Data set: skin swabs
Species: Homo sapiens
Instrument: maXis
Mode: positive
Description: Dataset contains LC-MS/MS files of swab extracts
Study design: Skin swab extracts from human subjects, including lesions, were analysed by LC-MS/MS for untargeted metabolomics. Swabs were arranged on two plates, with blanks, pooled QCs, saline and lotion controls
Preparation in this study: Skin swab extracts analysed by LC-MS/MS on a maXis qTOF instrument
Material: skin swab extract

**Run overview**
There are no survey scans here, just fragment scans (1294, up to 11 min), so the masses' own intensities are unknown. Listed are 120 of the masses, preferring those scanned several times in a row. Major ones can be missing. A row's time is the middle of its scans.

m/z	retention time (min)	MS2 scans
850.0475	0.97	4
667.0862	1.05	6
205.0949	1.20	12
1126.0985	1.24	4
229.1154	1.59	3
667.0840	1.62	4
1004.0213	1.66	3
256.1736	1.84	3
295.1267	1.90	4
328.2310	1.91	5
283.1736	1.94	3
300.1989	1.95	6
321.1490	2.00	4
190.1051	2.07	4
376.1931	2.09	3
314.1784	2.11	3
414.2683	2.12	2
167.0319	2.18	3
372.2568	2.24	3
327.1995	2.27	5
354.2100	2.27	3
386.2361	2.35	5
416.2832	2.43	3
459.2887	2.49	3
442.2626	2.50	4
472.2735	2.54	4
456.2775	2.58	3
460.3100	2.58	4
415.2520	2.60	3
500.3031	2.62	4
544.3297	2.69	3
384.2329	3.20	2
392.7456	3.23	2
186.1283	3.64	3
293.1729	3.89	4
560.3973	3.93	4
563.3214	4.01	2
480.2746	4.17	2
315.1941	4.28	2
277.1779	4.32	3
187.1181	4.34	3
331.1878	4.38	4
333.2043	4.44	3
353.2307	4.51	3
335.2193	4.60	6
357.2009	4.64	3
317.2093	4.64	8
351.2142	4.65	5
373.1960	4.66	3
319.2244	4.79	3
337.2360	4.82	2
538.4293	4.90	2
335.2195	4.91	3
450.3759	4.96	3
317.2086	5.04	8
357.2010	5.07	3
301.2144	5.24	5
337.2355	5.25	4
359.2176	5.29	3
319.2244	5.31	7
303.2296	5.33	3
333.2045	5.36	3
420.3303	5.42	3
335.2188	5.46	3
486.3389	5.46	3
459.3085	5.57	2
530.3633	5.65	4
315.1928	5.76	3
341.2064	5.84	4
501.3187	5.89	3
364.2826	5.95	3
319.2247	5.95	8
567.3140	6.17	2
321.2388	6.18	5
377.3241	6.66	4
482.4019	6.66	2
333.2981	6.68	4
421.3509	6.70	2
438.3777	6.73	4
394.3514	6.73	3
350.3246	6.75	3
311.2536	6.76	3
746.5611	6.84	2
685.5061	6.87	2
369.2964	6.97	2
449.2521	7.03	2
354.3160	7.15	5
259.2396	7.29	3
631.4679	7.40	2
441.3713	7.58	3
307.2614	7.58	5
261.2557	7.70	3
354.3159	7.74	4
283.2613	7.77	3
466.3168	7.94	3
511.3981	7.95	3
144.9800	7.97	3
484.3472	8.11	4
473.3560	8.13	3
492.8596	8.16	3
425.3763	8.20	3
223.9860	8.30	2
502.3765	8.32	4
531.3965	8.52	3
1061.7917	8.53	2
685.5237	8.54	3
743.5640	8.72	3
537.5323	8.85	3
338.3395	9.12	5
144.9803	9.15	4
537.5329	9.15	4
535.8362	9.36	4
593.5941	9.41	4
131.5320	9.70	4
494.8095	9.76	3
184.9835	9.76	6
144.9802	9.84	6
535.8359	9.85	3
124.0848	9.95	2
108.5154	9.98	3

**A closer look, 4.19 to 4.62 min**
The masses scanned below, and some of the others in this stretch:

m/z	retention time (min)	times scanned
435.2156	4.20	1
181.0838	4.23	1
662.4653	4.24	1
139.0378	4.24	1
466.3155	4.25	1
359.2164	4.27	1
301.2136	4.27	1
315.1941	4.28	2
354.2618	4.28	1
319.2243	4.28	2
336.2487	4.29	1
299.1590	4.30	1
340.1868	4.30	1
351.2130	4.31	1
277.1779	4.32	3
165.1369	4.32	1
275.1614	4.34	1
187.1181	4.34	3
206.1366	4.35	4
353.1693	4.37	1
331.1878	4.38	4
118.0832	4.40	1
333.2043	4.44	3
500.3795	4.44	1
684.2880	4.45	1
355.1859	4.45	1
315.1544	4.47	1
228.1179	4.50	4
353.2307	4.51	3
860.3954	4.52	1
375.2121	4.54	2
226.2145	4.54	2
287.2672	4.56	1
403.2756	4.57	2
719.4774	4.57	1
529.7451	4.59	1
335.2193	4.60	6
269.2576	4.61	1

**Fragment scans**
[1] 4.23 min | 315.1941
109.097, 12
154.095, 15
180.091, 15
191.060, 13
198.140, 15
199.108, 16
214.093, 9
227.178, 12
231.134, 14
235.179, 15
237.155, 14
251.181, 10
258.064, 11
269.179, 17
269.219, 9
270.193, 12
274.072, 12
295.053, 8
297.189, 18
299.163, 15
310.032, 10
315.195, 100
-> Ion formula probably C20H27O3+. This scan alone may not settle the call. Much of the strong signal is not assigned to this ion.

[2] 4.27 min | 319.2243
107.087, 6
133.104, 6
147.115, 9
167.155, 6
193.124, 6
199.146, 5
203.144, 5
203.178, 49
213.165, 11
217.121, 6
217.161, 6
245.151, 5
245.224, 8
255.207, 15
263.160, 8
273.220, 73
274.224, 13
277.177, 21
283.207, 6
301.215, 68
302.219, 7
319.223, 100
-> C20H31O3+; most likely C20H30O3 as [M+H]+. No structure assigned.
Peak formulas, by exact mass:
- m/z 107.087 C8H11+
- m/z 147.115 C11H15+ (loss of C9H16O3)
- m/z 193.124 C12H17O2+ (loss of C8H14O)
- m/z 199.146 C15H19+ (loss of C5H12O3)
- m/z 203.144 C14H19O+ (loss of C6H12O2)
- m/z 203.178 C15H23+ (loss of C5H8O3)
- m/z 213.165 C16H21+ (loss of C4H10O3)
- m/z 217.121 C14H17O2+ (loss of C6H14O)
- m/z 245.151 C16H21O2+ (loss of C4H10O)
- m/z 245.224 C18H29+ (loss of C2H2O3)
- m/z 273.220 C19H29O+ (loss of CH2O2)
- m/z 277.177 C17H25O3+ (loss of C3H6)
- m/z 283.207 C20H27O+ (loss of 2 H2O)
- m/z 301.215 C20H29O2+ (loss of H2O)
- m/z 319.223 C20H31O3+ (precursor)
Chance of each structure for C20H30O3 [M+H]+:
- Isosteviol, CC12CCC3C(CCC4C(C)(C(=O)O)CCCC34C)(CC1=O)C2, p=0.26
- Steviol, C=C1CC23CCC4C(C)(C(=O)O)CCCC4(C)C2CCC1(O)C3, p=0.09
- 12-Hydroxyabietic acid, CC(C)C1=CC2=CCC3C(C)(C(=O)O)CCCC3(C)C2CC1O, p=0.04
- C=CC1(C)CCC2C(CCC3C(C)(C(=O)O)CCCC23C)C1=O, p=0.03
- other, p=0.58

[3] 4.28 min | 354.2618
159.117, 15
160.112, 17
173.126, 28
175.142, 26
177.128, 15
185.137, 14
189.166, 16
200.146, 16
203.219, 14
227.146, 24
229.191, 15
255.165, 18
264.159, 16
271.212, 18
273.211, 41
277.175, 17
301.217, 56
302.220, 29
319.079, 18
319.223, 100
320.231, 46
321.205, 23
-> Ion formula probably C20H36NO4+. Likely class: Fatty Acyls.
Peak formulas, by exact mass:
- m/z 159.117 C12H15+
- m/z 160.112 C11H14N+
- m/z 177.128 C12H17O+ (loss of C8H19NO3)
- m/z 189.166 C14H21+ (loss of C6H15NO4)
- m/z 301.217 C20H29O2+ (loss of 2 H2O + NH3)
- m/z 319.223 C20H31O3+ (loss of H2O + NH3)

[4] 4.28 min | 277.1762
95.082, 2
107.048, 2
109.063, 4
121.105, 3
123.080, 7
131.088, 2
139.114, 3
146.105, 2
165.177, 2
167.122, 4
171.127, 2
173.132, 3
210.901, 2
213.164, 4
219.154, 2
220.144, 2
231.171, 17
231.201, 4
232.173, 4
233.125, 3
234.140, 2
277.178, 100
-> Ion formula probably C15H26NaO3+.
Peak formulas, by exact mass:
- m/z 123.080 C8H11O+ (loss of C7H15NaO2)
- m/z 231.171 C14H24NaO+ (loss of CH2O2)
- m/z 277.178 C15H26NaO3+ (precursor)
Chance of each structure for C15H26O3 [M+Na]+:
- 6-Acetoxydihydrotheaspirane, CC(=O)OC1(C)CCCC(C)(C)C12CCC(C)O2, p=0.49
- other, p=0.51

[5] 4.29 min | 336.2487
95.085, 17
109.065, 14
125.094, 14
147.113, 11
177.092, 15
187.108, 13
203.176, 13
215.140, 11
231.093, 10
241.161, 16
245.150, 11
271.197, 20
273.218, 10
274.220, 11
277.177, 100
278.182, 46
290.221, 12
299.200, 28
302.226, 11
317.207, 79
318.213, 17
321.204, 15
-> Elutes with scan 2, and together they fit one molecule, C20H30O3, as [M+H]+ there and [M+NH4]+ here. That would make the ion C20H34NO3+.

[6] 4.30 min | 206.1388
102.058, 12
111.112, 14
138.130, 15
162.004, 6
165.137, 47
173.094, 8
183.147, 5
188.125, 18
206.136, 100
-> Ion formula probably C9H20NO4+. This scan alone may not settle the call.

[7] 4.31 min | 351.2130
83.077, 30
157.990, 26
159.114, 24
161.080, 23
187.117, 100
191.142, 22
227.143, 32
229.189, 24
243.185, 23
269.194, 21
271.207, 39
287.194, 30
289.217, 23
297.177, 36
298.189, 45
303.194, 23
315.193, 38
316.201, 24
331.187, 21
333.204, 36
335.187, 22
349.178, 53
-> Ion formula probably C20H31O5+. This scan alone may not settle the call. Much of the strong signal is not assigned to this ion.

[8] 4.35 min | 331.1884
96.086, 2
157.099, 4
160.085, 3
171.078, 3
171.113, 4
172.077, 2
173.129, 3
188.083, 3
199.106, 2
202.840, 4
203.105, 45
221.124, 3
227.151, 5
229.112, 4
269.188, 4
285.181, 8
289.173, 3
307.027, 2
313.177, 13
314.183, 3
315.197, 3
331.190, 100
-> Ion formula probably C20H27O4+.
Peak formulas, by exact mass:
- m/z 157.099 C12H13+ (loss of C8H14O4)
- m/z 203.105 C13H15O2+ (loss of C7H12O2)
- m/z 269.188 C19H25O+ (loss of CH2O3)
- m/z 313.177 C20H25O3+ (loss of H2O)
- m/z 331.190 C20H27O4+ (precursor)

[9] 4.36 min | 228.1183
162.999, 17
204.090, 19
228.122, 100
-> Ion formula probably C9H19NNaO4+. This ion alone may not settle the call.

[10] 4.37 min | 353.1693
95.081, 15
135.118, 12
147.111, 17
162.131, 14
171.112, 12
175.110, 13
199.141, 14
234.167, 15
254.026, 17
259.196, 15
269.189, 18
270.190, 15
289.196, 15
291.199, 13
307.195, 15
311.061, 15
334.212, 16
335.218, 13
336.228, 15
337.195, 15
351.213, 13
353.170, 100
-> Ion formula probably C20H26NaO4+. This ion alone may not settle the call. Much of the strong signal is not assigned to this ion.

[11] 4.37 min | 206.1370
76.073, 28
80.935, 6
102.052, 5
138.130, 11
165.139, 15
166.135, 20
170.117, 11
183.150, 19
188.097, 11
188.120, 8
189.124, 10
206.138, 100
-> Composition C9H20NO4+; not identified further. This scan alone may not settle the call.

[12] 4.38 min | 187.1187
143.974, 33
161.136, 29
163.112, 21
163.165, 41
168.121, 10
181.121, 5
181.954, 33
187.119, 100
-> Ion formula probably C10H16N2Na+. This ion alone may not settle the call. Much of the strong signal is not assigned to this ion.

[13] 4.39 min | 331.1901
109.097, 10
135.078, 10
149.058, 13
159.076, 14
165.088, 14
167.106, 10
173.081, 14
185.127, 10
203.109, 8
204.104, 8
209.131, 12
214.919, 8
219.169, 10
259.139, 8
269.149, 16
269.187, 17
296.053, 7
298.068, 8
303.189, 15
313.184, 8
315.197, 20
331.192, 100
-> Ion formula probably C20H27O4+.

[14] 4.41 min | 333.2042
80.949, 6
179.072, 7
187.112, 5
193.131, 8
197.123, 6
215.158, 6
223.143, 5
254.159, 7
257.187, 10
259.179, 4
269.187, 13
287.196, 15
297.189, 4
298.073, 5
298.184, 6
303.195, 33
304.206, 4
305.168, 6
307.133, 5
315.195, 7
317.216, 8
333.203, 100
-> Composition C20H29O4+; not identified further. This scan alone may not settle the call.

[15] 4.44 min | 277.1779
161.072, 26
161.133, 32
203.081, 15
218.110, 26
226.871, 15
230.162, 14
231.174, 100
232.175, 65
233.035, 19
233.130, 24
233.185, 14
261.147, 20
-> Composition C17H25O3+; not identified further. This scan alone may not settle the call.

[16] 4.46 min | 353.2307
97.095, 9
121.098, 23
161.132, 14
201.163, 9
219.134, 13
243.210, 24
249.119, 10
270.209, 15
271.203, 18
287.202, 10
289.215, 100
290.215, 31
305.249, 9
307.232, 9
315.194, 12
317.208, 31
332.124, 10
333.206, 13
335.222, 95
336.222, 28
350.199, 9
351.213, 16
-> C20H33O5+; most likely C20H32O5 as [M+H]+. No structure assigned.
Peak formulas, by exact mass:
- m/z 161.132 C12H17+ (loss of C8H16O5)
- m/z 201.163 C15H21+ (loss of C5H12O5)
- m/z 243.210 C18H27+ (loss of C2H6O5)
- m/z 271.203 C19H27O+
- m/z 287.202 C19H27O2+
- m/z 289.215 C19H29O2+ (loss of CH2O2 + H2O)
- m/z 317.208 C20H29O3+ (loss of 2 H2O)
- m/z 335.222 C20H31O4+ (loss of H2O)

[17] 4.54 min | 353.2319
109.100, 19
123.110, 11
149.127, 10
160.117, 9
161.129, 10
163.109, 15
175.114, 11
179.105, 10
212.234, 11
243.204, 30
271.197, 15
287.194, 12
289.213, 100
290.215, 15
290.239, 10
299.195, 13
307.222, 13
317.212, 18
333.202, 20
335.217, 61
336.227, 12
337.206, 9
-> C20H33O5+; most likely C20H32O5 as [M+H]+. No structure assigned.
Peak formulas, by exact mass:
- m/z 109.100 C8H13+
- m/z 179.105 C11H15O2+ (loss of C9H18O3)
- m/z 289.213 C19H29O2+ (loss of CH2O2 + H2O)
- m/z 317.212 C20H29O3+ (loss of 2 H2O)
- m/z 335.217 C20H31O4+ (loss of H2O)

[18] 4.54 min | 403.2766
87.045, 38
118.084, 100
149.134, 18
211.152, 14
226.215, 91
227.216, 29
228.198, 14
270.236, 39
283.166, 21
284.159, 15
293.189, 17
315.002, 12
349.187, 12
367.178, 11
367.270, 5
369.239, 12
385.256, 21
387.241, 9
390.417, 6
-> Ion formula probably C20H39N2O6+. This scan alone may not settle the call.

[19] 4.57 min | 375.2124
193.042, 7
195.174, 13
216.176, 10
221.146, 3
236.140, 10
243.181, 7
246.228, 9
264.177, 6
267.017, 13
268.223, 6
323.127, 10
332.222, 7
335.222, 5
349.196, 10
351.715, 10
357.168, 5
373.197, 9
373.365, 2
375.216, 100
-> Comes out with scan 16, and together they fit one molecule, C20H32O5, as [M+H]+ there and [M+Na]+ here. So this ion is probably C20H32NaO5+.

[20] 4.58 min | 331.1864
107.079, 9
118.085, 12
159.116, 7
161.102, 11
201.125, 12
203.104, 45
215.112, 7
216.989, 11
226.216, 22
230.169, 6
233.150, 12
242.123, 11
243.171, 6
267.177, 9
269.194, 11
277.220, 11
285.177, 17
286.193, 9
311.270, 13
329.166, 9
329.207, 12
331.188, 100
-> Ion formula probably C20H27O4+. This scan alone may not settle the call. Much of the strong signal is not assigned to this ion.

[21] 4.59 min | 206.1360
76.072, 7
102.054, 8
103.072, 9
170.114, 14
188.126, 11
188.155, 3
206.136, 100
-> Composition C9H20NO4+; not identified further. This scan alone may not settle the call.

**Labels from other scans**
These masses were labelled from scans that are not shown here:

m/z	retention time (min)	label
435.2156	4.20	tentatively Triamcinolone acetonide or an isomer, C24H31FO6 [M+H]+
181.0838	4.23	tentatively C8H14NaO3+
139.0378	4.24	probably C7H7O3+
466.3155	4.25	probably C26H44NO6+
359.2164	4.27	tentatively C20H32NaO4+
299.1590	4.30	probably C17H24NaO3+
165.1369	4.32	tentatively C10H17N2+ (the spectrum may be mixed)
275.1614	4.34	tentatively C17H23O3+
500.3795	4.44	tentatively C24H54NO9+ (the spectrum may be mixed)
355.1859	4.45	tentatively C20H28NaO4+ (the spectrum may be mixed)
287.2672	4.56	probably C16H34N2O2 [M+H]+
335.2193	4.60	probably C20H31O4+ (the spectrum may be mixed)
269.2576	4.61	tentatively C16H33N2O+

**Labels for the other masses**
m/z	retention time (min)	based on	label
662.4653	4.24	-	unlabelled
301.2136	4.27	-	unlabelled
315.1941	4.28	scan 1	tentatively C20H27O3+ (the spectrum may be mixed)
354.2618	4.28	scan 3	tentatively C20H36NO4+
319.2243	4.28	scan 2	probably C20H30O3 [M+H]+
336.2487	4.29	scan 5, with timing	probably [M+NH4]+ of the molecule that gives 319.2243 (C20H30O3)
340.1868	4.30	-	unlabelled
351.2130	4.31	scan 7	tentatively C20H31O5+ (the spectrum may be mixed)
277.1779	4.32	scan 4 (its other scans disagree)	tentatively C15H26NaO3+
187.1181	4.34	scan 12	tentatively C10H16N2Na+ (the spectrum may be mixed)
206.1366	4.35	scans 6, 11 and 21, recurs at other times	tentatively C9H20NO4+ (perhaps background, or a peak's tail)
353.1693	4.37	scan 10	tentatively C20H26NaO4+ (the spectrum may be mixed)
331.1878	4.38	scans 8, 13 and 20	tentatively C20H27O4+
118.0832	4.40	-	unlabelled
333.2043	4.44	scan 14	probably C20H29O4+
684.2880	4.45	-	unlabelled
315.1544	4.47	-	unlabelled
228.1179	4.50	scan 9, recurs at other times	tentatively C9H19NNaO4+ (perhaps background, or a peak's tail)
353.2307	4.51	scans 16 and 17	probably C20H32O5 [M+H]+
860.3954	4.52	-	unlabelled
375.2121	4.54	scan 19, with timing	probably [M+Na]+ of the molecule that gives 353.2307 (C20H32O5)
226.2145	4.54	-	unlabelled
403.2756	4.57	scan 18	tentatively C20H39N2O6+
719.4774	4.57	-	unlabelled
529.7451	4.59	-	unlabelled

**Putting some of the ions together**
- At 4.28 min, 2 masses probably come from one molecule, C20H30O3: 319.2243 [M+H]+ and 336.2487 [M+NH4]+.
- At 4.51 min, 2 masses probably come from one molecule, C20H32O5: 353.2307 [M+H]+ and 375.2121 [M+Na]+.